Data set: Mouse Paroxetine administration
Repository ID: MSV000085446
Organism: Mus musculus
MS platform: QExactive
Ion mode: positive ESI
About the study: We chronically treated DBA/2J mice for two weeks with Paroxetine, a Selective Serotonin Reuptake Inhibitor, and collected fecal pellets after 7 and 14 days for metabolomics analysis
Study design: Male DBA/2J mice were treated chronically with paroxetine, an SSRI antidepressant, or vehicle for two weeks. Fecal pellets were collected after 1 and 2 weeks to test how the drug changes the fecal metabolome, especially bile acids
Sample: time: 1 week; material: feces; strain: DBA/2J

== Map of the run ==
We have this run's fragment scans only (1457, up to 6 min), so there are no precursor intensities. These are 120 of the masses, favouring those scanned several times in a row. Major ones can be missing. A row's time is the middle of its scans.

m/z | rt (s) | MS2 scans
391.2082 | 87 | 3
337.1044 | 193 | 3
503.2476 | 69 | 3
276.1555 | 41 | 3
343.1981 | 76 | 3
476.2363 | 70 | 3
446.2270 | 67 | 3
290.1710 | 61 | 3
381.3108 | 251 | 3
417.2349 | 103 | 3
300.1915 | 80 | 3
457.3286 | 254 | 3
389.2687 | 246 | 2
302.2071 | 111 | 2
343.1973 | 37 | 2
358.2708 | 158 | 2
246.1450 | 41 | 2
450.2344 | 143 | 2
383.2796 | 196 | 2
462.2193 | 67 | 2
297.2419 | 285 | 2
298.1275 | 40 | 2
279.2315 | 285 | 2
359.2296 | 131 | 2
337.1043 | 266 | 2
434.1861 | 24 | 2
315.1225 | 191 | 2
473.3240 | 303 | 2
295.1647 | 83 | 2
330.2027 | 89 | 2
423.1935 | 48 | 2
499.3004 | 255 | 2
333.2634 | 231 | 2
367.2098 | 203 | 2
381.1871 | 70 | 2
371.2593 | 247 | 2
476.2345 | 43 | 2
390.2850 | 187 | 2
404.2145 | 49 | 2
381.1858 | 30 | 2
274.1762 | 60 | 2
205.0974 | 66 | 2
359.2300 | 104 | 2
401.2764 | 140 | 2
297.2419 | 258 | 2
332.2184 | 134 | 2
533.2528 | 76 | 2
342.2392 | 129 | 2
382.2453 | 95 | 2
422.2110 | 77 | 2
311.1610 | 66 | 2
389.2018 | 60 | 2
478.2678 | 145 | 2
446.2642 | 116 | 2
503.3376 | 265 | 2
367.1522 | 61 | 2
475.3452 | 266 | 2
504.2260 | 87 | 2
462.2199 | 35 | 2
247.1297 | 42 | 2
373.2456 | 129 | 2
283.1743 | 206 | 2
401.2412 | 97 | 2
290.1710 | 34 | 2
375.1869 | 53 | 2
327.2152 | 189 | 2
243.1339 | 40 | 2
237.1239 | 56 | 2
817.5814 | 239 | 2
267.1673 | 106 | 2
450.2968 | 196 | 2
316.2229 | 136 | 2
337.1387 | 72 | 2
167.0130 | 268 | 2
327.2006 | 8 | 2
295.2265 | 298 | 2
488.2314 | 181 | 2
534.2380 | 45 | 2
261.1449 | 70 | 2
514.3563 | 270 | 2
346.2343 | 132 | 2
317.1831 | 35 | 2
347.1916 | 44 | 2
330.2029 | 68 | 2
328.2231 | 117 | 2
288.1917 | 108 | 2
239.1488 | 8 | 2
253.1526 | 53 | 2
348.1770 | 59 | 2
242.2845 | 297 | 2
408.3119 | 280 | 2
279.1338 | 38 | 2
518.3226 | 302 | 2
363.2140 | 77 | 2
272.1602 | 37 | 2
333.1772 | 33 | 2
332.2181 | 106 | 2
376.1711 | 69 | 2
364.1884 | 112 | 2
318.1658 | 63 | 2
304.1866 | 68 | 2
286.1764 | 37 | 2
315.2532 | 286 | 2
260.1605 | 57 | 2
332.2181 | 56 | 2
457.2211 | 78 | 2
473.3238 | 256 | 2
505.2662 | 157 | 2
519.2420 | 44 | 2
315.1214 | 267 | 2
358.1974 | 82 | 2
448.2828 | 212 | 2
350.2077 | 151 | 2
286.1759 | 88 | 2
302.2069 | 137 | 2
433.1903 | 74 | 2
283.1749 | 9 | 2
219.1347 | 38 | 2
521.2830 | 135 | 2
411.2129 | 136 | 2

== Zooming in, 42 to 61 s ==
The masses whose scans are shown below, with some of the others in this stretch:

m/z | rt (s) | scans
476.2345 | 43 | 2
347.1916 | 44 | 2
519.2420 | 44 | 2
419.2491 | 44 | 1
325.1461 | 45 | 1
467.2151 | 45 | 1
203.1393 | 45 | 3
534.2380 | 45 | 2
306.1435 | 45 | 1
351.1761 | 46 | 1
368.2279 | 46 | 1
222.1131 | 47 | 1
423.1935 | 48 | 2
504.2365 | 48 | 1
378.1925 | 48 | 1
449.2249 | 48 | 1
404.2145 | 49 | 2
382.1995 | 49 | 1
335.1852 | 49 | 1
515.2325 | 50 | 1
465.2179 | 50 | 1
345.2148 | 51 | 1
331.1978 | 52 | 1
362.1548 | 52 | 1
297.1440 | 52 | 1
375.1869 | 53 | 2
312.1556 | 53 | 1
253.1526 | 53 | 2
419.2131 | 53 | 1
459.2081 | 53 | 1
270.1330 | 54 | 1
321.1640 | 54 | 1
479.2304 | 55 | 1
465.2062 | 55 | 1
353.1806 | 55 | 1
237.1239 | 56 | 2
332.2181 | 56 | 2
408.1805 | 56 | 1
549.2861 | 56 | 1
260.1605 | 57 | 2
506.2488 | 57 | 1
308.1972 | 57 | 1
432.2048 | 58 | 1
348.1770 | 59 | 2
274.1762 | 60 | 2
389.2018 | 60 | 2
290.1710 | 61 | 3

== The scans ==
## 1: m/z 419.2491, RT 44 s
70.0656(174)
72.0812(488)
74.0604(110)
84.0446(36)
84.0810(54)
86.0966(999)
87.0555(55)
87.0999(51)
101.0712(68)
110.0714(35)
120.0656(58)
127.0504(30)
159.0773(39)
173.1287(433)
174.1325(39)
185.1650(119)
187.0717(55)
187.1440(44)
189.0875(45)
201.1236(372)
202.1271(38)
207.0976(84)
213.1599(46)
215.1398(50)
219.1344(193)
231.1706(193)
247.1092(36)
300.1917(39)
Ion formula probably C18H35N4O7+. Confidence 0.69.
Fragment ions: 231.1706 C11H23N2O3+ | 219.1344 C9H19N2O4+ | 215.1398 C10H19N2O3+ | 213.1599 C11H21N2O2+ | 207.0976 C7H15N2O5+ | 201.1236 C9H17N2O3+ | 189.0875 C7H13N2O4+ | 187.1440 C9H19N2O2+ | 187.0717 C7H11N2O4+ | 185.1650 C10H21N2O+ | 173.1287 C8H17N2O2+ | 101.0712 C4H9N2O+ | 87.0555 C3H7N2O+ | 86.0966 C5H12N+ | 84.0810 C5H10N+ | 74.0604 C3H8NO+ | 72.0812 C4H10N+ | 70.0656 C4H8N+

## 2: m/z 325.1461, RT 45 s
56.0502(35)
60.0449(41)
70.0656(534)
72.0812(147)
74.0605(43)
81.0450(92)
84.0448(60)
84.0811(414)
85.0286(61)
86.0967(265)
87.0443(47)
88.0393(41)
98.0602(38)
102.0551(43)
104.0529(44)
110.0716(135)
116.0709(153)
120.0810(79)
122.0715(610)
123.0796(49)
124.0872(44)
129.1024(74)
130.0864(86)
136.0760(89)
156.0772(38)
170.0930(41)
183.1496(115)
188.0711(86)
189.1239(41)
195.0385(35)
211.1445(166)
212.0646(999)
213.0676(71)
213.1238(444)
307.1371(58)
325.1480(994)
Ion formula probably C12H22N4NaO5+. Confidence 0.50.
Fragment ions: 325.1480 C12H22N4NaO5+ (precursor) | 307.1371 C12H20N4NaO4+ (H2O lost) | 213.1238 C10H17N2O3+ | 212.0646 C6H11N3NaO4+ | 211.1445 C11H19N2O2+ | 189.1239 C8H17N2O3+ | 188.0711 C11H10NO2+ | 183.1496 C10H19N2O+ | 170.0930 C7H12N3O2+ | 136.0760 C8H10NO+ | 130.0864 C6H12NO2+ | 129.1024 C6H13N2O+ | 124.0872 C6H10N3+ | 122.0715 C6H8N3+ | 116.0709 C5H10NO2+ | 110.0716 C5H8N3+ | 102.0551 C4H8NO2+ | 88.0393 C3H6NO2+ | 87.0443 C4H7O2+ | 86.0967 C5H12N+ | 85.0286 C4H5O2+ | 84.0811 C5H10N+ | 84.0448 C4H6NO+ | 81.0450 C4H5N2+ | 74.0605 C3H8NO+ | 72.0812 C4H10N+ | 70.0656 C4H8N+ | 60.0449 C2H6NO+

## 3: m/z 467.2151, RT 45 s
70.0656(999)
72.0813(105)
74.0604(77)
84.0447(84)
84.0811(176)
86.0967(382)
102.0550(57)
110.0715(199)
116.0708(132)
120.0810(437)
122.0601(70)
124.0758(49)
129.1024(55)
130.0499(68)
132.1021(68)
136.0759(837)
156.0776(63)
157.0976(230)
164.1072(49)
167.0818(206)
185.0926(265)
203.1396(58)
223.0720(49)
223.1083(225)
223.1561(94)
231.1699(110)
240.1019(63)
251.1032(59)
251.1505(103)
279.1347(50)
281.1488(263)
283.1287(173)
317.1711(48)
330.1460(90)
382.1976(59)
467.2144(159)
Ion formula probably C21H31N4O8+. Confidence 0.52.
Fragment ions: 467.2144 C21H31N4O8+ (precursor) | 382.1976 C18H28N3O6+ (C3H3NO2 lost) | 330.1460 C17H20N3O4+ | 317.1711 C14H25N2O6+ | 283.1287 C13H19N2O5+ | 281.1488 C14H21N2O4+ | 279.1347 C14H19N2O4+ | 251.1032 C12H15N2O4+ | 240.1019 C15H14NO2+ | 231.1699 C11H23N2O3+ | 223.1561 C11H19N4O+ | 223.1083 C11H15N2O3+ | 223.0720 C10H11N2O4+ | 203.1396 C9H19N2O3+ | 185.0926 C8H13N2O3+ | 167.0818 C8H11N2O2+ | 164.1072 C10H14NO+ | 157.0976 C7H13N2O2+ | 156.0776 C6H10N3O2+ | 136.0759 C8H10NO+ | 132.1021 C6H14NO2+ | 130.0499 C5H8NO3+ | 129.1024 C6H13N2O+ | 124.0758 C7H10NO+ | 122.0601 C7H8NO+ | 116.0708 C5H10NO2+ | 110.0715 C5H8N3+ | 102.0550 C4H8NO2+ | 86.0967 C5H12N+ | 84.0811 C5H10N+ | 84.0447 C4H6NO+ | 74.0604 C3H8NO+ | 72.0813 C4H10N+ | 70.0656 C4H8N+

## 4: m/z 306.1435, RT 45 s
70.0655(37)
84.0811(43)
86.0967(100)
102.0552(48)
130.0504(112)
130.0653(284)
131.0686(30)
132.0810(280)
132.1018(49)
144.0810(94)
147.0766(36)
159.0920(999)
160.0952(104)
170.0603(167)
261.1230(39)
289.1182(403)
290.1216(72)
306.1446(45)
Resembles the [M+H]+ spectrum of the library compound (CC(C)(NC(=O)C(N)Cc1c[nH]c2ccccc12)C(=O)O, m/z 290.1499); the precursor differs by +O. Likely C15H19N3O4, observed as [M+H]+. Suggests an extra oxygen (hydroxylated or oxidized form). Treat the relationship as a lead only.
Fragment ions: 306.1446 C15H20N3O4+ (precursor) | 289.1182 C15H17N2O4+ (NH3 lost) | 261.1230 C14H17N2O3+ (CH3NO lost) | 170.0603 C11H8NO+ | 159.0920 C10H11N2+ | 144.0810 C10H10N+ | 132.0810 C9H10N+ | 130.0653 C9H8N+ | 102.0552 C4H8NO2+

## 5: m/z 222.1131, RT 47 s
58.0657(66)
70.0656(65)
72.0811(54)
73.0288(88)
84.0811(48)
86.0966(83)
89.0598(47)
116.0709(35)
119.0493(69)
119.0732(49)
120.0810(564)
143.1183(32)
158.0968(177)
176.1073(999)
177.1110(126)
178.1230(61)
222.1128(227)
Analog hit: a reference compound | CC(CO)NC(Cc1ccccc1)C(=O)O | [M+H]+ | delta -2.0157 | -H2. Formula C12H15NO3, [M+H]+. Treat the relationship as a lead only.
Fragment ions: 222.1128 C12H16NO3+ (precursor) | 178.1230 C11H16NO+ (CO2 lost) | 176.1073 C11H14NO+ (CH2O2 lost) | 158.0968 C11H12N+ (CH2O2 + H2O lost) | 73.0288 C3H5O2+

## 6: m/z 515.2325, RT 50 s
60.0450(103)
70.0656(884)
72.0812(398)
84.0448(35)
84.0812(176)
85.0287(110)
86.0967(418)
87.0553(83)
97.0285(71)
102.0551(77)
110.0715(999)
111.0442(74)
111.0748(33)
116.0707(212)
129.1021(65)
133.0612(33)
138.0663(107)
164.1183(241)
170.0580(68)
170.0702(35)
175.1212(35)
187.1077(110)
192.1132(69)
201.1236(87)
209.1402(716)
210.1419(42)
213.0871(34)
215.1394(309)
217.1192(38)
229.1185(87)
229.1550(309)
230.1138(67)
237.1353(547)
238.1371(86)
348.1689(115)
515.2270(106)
Tentatively Leu-Asp, CC(C)CC(N)C(=O)NC(CC(=O)O)C(=O)O or a related isomer (C10H18N2O5, [2M+Na]+). Confidence 0.51. Class: Carboxylic acids and derivatives. This ion alone may not settle the call.
Fragment ions: 230.1138 C9H16N3O4+ | 229.1550 C11H21N2O3+ | 229.1185 C10H17N2O4+ | 215.1394 C10H19N2O3+ | 209.1402 C10H17N4O+ | 201.1236 C9H17N2O3+ | 192.1132 C10H14N3O+ | 187.1077 C8H15N2O3+ | 170.0580 C9H9NNaO+ | 164.1183 C9H14N3+ | 138.0663 C6H8N3O+ | 129.1021 C6H13N2O+ | 116.0707 C5H10NO2+ | 111.0442 C6H7O2+ | 110.0715 C5H8N3+ | 102.0551 C4H8NO2+ | 97.0285 C5H5O2+ | 87.0553 C3H7N2O+ | 86.0967 C5H12N+ | 85.0287 C4H5O2+ | 84.0812 C5H10N+ | 72.0812 C4H10N+ | 70.0656 C4H8N+ | 60.0450 C2H6NO+

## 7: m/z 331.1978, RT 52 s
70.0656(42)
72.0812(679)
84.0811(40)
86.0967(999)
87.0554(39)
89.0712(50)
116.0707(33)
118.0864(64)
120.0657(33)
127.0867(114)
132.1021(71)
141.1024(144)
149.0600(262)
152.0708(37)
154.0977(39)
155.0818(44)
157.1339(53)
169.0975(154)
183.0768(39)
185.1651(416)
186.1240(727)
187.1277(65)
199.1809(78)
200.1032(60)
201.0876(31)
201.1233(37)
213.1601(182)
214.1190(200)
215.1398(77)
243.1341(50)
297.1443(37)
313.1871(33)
Tentatively Asn-Val-Val, CC(C)C(NC(=O)C(NC(=O)C(N)CC(N)=O)C(C)C)C(=O)O or a related isomer (C14H26N4O5, [M+H]+). Confidence 0.52.
Structure candidates for C14H26N4O5 [M+H]+, most likely first: Asn-Val-Val, CC(C)C(NC(=O)C(NC(=O)C(N)CC(N)=O)C(C)C)C(=O)O, p=37% | none of these, p=63%
Fragment ions: 243.1341 C11H19N2O4+ (C3H8N2O lost) | 215.1398 C10H19N2O3+ | 214.1190 C9H16N3O3+ | 213.1601 C11H21N2O2+ | 200.1032 C8H14N3O3+ | 199.1809 C11H23N2O+ | 186.1240 C8H16N3O2+ | 185.1651 C10H21N2O+ | 169.0975 C8H13N2O2+ | 157.1339 C8H17N2O+ | 155.0818 C7H11N2O2+ | 149.0600 C9H9O2+ | 141.1024 C7H13N2O+ | 132.1021 C6H14NO2+ | 127.0867 C6H11N2O+ | 118.0864 C5H12NO2+ | 89.0712 C3H9N2O+ | 86.0967 C5H12N+ | 84.0811 C5H10N+ | 72.0812 C4H10N+ | 70.0656 C4H8N+

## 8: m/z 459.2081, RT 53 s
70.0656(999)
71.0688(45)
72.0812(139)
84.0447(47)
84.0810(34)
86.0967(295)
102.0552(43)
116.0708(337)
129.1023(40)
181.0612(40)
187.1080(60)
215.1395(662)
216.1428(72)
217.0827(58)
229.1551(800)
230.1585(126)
Composition C19H31N4O9+; not identified further. Confidence 0.92.
Fragment ions: 229.1551 C11H21N2O3+ | 217.0827 C8H13N2O5+ | 215.1395 C10H19N2O3+ | 187.1080 C8H15N2O3+ | 129.1023 C6H13N2O+ | 116.0708 C5H10NO2+ | 102.0552 C4H8NO2+ | 86.0967 C5H12N+ | 84.0447 C4H6NO+ | 72.0812 C4H10N+ | 70.0656 C4H8N+

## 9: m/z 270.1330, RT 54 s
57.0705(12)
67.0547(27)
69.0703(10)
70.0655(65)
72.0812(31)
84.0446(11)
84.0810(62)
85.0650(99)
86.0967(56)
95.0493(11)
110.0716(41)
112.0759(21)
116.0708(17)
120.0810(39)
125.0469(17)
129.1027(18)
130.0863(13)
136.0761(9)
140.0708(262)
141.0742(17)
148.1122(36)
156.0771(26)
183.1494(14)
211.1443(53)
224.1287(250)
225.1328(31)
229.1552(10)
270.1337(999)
Ion formula probably C13H20NO5+. This scan alone may not settle the call. Confidence 0.75.
Fragment ions: 270.1337 C13H20NO5+ (precursor) | 224.1287 C12H18NO3+ (CH2O2 lost) | 148.1122 C10H14N+ | 140.0708 C7H10NO2+ | 130.0863 C6H12NO2+ | 116.0708 C5H10NO2+ | 112.0759 C6H10NO+ | 95.0493 C6H7O+ | 86.0967 C5H12N+ | 85.0650 C5H9O+ | 84.0810 C5H10N+ | 84.0446 C4H6NO+ | 72.0812 C4H10N+ | 70.0655 C4H8N+ | 67.0547 C5H7+ | 57.0705 C4H9+

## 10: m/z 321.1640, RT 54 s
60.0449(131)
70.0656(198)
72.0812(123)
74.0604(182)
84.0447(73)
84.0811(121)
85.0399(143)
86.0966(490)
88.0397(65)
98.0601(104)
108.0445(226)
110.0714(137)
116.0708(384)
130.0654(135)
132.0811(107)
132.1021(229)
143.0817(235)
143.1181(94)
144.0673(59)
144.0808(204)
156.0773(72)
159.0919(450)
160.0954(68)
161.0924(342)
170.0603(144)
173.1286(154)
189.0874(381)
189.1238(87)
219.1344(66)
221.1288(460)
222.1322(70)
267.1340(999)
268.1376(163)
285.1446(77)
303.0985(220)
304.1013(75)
Ion formula probably C13H25N2O7+. This scan alone may not settle the call. Confidence 0.68.
Fragment ions: 285.1446 C13H21N2O5+ (2 H2O lost) | 267.1340 C13H19N2O4+ (3 H2O lost) | 221.1288 C12H17N2O2+ | 219.1344 C9H19N2O4+ | 189.1238 C8H17N2O3+ | 189.0874 C7H13N2O4+ | 173.1286 C8H17N2O2+ | 170.0603 C11H8NO+ | 161.0924 C6H13N2O3+ | 159.0919 C10H11N2+ | 144.0808 C10H10N+ | 143.1181 C7H15N2O+ | 143.0817 C6H11N2O2+ | 132.1021 C6H14NO2+ | 132.0811 C9H10N+ | 130.0654 C9H8N+ | 116.0708 C5H10NO2+ | 108.0445 C6H6NO+ | 98.0601 C5H8NO+ | 88.0397 C3H6NO2+ | 86.0966 C5H12N+ | 85.0399 C3H5N2O+ | 84.0811 C5H10N+ | 84.0447 C4H6NO+ | 74.0604 C3H8NO+ | 72.0812 C4H10N+ | 70.0656 C4H8N+ | 60.0449 C2H6NO+

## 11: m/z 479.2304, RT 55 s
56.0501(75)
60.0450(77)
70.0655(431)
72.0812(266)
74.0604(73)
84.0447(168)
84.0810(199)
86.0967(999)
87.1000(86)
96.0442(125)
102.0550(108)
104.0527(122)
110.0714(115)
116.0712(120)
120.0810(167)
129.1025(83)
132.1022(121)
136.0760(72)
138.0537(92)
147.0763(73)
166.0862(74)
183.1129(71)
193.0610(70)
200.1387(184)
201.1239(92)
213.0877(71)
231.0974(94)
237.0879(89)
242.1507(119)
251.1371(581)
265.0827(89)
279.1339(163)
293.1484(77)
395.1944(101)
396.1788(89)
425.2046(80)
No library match. No confident formula. Small ions: 147.0763 C5H11N2O3+, 116.0712 C5H10NO2+, 102.0550 C4H8NO2+, 86.0967 C5H12N+, 84.0810 C5H10N+, 84.0447 C4H6NO+, 74.0604 C3H8NO+, 72.0812 C4H10N+, 70.0655 C4H8N+, 60.0450 C2H6NO+, 56.0501 C3H6N+. Possible markers: 86.0967 (leucine or isoleucine immonium), 84.0810 (lysine or pipecolate immonium), 84.0447 (glutamate or glutamine fragment).

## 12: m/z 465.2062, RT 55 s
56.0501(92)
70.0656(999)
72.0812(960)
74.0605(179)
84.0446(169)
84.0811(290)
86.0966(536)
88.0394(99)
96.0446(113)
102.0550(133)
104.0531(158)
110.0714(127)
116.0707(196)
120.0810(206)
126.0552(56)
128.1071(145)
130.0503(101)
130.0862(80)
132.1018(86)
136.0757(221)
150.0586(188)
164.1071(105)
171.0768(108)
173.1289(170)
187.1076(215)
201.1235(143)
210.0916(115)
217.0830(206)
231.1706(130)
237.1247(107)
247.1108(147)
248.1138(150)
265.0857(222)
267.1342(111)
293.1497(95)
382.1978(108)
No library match. Formula candidates: C23H33N2O6S+, score 0.19. Small ions: 130.0503 C5H8NO3+, 116.0707 C5H10NO2+, 102.0550 C4H8NO2+, 88.0394 C3H6NO2+, 86.0966 C5H12N+, 84.0811 C5H10N+, 84.0446 C4H6NO+, 74.0605 C3H8NO+, 72.0812 C4H10N+, 70.0656 C4H8N+, 56.0501 C3H6N+. Possible markers: 86.0966 (leucine or isoleucine immonium), 84.0811 (lysine or pipecolate immonium), 84.0446 (glutamate or glutamine fragment).

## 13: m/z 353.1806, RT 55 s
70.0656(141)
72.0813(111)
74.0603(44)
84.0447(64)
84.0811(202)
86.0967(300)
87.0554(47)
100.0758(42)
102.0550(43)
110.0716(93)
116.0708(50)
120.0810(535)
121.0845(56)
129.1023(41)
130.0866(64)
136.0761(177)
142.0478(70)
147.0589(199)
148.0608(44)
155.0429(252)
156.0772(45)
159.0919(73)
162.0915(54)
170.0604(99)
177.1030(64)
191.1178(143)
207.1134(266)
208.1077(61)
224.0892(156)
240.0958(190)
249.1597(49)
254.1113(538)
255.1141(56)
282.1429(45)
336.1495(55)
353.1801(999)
Appears at about the same time as scan 7, and the two masses fit one molecule, C14H26N4O5, as [M+H]+ there and [M+Na]+ here. The ion is then C14H26N4NaO5+.
Fragment ions: 353.1801 C14H26N4NaO5+ (precursor) | 282.1429 C11H21N3NaO4+ (C3H5NO lost) | 254.1113 C9H17N3NaO4+ (C5H9NO lost) | 240.0958 C8H15N3NaO4+ | 224.0892 C9H15NNaO4+ | 208.1077 C10H14N3O2+ | 207.1134 C11H15N2O2+ | 191.1178 C11H15N2O+ | 177.1030 C10H13N2O+ | 170.0604 C11H8NO+ | 162.0915 C10H12NO+ | 159.0919 C10H11N2+ | 156.0772 C6H10N3O2+ | 155.0429 C4H8N2NaO3+ | 142.0478 C4H9NNaO3+ | 136.0761 C8H10NO+ | 130.0866 C6H12NO2+ | 129.1023 C6H13N2O+ | 116.0708 C5H10NO2+ | 110.0716 C5H8N3+ | 102.0550 C4H8NO2+ | 100.0758 C5H10NO+ | 87.0554 C3H7N2O+ | 86.0967 C5H12N+ | 84.0811 C5H10N+ | 84.0447 C4H6NO+ | 74.0603 C3H8NO+ | 72.0813 C4H10N+ | 70.0656 C4H8N+

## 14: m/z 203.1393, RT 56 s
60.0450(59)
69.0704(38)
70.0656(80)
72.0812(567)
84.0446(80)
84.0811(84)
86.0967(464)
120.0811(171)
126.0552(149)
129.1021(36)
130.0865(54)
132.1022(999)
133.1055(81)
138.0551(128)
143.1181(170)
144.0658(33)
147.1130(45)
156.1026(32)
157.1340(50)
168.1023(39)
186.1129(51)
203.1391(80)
C9H19N2O3+; most likely C9H18N2O3 as [M+H]+. No structure assigned. Confidence 0.95.
Fragment ions: 203.1391 C9H19N2O3+ (precursor) | 186.1129 C9H16NO3+ (NH3 lost) | 157.1340 C8H17N2O+ (CH2O2 lost) | 147.1130 C6H15N2O2+ (C3H4O lost) | 143.1181 C7H15N2O+ (C2H4O2 lost) | 132.1022 C6H14NO2+ (C3H5NO lost) | 130.0865 C6H12NO2+ (C3H7NO lost) | 126.0552 C6H8NO2+ | 86.0967 C5H12N+ | 84.0811 C5H10N+ | 84.0446 C4H6NO+ | 72.0812 C4H10N+ | 70.0656 C4H8N+ | 60.0450 C2H6NO+

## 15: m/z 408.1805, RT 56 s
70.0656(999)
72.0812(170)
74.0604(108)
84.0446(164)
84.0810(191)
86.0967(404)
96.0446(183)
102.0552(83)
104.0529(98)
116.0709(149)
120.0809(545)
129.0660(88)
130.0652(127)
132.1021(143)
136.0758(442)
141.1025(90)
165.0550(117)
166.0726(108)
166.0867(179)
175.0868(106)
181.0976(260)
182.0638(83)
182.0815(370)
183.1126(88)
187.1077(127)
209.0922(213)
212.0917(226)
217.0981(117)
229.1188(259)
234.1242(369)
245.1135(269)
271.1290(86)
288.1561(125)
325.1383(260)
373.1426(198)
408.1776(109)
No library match. Formula candidates: C16H30N3O7S+, score 0.60. Assuming C16H30N3O7S+: assigned product ions: 373.1426 C16H25N2O6S+, 325.1383 C15H21N2O6+, 288.1561 C12H22N3O5+, 271.1290 C12H19N2O5+, 245.1135 C10H17N2O5+, 229.1188 C10H17N2O4+, 217.0981 C12H13N2O2+, 212.0917 C10H14NO4+, 209.0922 C10H13N2O3+, 187.1077 C8H15N2O3+, 183.1126 C9H15N2O2+, 182.0815 C9H12NO3+, 182.0638 C9H12NOS+, 181.0976 C9H13N2O2+, 175.0868 C10H11N2O+, 166.0867 C9H12NO2+, 165.0550 C9H9O3+, 141.1025 C7H13N2O+, 136.0758 C8H10NO+, 132.1021 C6H14NO2+, 130.0652 C9H8N+, 129.0660 C5H9N2O2+, 116.0709 C5H10NO2+, 104.0529 C4H10NS+, 102.0552 C4H8NO2+, 96.0446 C5H6NO+, 86.0967 C5H12N+, 84.0810 C5H10N+, 84.0446 C4H6NO+, 74.0604 C3H8NO+, 72.0812 C4H10N+, 70.0656 C4H8N+. Neutral losses: H2O + NH3 to 373.1426.

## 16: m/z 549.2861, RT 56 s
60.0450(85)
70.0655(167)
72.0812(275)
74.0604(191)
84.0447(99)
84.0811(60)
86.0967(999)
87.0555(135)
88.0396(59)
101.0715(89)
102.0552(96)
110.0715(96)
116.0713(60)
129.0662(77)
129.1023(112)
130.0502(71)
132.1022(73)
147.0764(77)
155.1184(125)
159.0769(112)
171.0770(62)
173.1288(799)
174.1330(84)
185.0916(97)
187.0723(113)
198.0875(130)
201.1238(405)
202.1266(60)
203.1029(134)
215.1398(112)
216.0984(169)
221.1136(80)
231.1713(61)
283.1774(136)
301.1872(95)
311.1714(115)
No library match. No confident formula. Small ions: 155.1184 C8H15N2O+, 147.0764 C5H11N2O3+, 130.0502 C5H8NO3+, 116.0713 C5H10NO2+, 102.0552 C4H8NO2+, 101.0715 C4H9N2O+, 88.0396 C3H6NO2+, 87.0555 C3H7N2O+, 86.0967 C5H12N+, 84.0811 C5H10N+, 84.0447 C4H6NO+, 74.0604 C3H8NO+, 72.0812 C4H10N+, 70.0655 C4H8N+, 60.0450 C2H6NO+. Possible markers: 86.0967 (leucine or isoleucine immonium), 70.0655 (proline immonium).

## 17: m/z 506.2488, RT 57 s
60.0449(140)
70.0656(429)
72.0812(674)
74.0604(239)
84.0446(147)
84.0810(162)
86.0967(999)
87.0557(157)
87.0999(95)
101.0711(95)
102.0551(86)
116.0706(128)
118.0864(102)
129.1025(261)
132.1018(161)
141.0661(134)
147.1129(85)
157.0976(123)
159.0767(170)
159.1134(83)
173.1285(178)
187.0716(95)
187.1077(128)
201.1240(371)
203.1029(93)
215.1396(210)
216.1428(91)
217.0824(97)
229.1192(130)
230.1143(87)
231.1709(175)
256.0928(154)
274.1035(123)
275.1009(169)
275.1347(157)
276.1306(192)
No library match. No confident formula. Small ions: 159.0767 C6H11N2O3+, 147.1129 C6H15N2O2+, 141.0661 C6H9N2O2+, 118.0864 C5H12NO2+, 116.0706 C5H10NO2+, 102.0551 C4H8NO2+, 101.0711 C4H9N2O+, 87.0557 C3H7N2O+, 86.0967 C5H12N+, 84.0810 C5H10N+, 84.0446 C4H6NO+, 74.0604 C3H8NO+, 72.0812 C4H10N+, 70.0656 C4H8N+, 60.0449 C2H6NO+. Possible markers: 86.0967 (leucine or isoleucine immonium), 84.0810 (lysine or pipecolate immonium), 70.0656 (proline immonium).

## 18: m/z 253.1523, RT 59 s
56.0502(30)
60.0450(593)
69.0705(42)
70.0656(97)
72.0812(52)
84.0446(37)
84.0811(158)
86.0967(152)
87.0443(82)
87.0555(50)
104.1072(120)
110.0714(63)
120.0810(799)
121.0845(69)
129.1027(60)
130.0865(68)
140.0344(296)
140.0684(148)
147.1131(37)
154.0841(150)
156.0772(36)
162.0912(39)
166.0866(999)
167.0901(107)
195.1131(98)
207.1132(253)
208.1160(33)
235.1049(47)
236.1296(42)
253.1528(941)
Ion formula probably C11H22N2NaO3+. Confidence 0.72. Class: Carboxylic acids and derivatives.
Fragment ions: 253.1528 C11H22N2NaO3+ (precursor) | 166.0866 C9H12NO2+ | 154.0841 C6H13NNaO2+ (C5H9NO lost) | 140.0684 C5H11NNaO2+ | 130.0865 C6H12NO2+ | 129.1027 C6H13N2O+ | 104.1072 C5H14NO+ | 87.0555 C3H7N2O+ | 87.0443 C4H7O2+ | 86.0967 C5H12N+ | 84.0811 C5H10N+ | 72.0812 C4H10N+ | 70.0656 C4H8N+ | 69.0705 C5H9+ | 60.0450 C2H6NO+

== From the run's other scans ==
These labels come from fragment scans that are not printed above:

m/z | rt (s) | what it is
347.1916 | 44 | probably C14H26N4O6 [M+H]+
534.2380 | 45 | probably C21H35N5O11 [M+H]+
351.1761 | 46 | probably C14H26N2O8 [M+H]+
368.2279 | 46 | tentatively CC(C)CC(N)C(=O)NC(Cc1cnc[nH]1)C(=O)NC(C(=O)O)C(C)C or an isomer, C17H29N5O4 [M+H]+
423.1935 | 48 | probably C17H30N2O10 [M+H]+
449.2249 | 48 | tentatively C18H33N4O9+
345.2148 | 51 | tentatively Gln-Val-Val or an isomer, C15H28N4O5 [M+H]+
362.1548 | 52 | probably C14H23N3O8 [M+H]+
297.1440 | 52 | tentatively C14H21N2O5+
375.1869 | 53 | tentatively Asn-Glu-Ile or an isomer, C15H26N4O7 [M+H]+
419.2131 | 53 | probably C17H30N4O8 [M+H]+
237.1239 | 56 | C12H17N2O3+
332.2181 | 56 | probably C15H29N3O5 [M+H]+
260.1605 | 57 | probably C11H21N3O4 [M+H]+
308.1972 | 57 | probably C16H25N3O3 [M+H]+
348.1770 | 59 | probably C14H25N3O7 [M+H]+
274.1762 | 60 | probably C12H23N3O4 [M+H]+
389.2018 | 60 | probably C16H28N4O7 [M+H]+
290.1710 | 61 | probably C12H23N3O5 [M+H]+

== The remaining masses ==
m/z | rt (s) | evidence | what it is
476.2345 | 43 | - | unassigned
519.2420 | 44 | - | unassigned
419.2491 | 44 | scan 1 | tentatively C18H35N4O7+
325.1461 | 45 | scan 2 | tentatively C12H22N4NaO5+
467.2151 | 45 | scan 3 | tentatively C21H31N4O8+
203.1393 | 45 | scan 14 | probably C9H18N2O3 [M+H]+
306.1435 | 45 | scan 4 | probably C15H19N3O4 [M+H]+
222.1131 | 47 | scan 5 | probably C12H15NO3 [M+H]+
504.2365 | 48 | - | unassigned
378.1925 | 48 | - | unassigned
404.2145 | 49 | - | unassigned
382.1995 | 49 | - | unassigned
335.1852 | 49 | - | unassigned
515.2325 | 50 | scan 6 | tentatively Leu-Asp or an isomer, C10H18N2O5 [2M+Na]+
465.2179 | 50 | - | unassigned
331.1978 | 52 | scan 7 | tentatively Asn-Val-Val or an isomer, C14H26N4O5 [M+H]+
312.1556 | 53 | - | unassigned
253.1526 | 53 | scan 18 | tentatively C11H22N2NaO3+
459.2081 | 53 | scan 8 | C19H31N4O9+
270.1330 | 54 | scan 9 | tentatively C13H20NO5+
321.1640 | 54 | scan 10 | tentatively C13H25N2O7+
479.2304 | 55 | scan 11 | unassigned
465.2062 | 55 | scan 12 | unassigned
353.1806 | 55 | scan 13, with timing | probably [M+Na]+ of the molecule that gives 331.1978 (tentatively Asn-Val-Val or an isomer)
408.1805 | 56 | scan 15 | unassigned
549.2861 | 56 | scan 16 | unassigned
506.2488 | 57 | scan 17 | unassigned
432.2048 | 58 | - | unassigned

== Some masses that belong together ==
- At 52 s, 2 masses probably come from one molecule, tentatively Asn-Val-Val or an isomer (C14H26N4O5): 331.1978 [M+H]+ and 353.1806 [M+Na]+.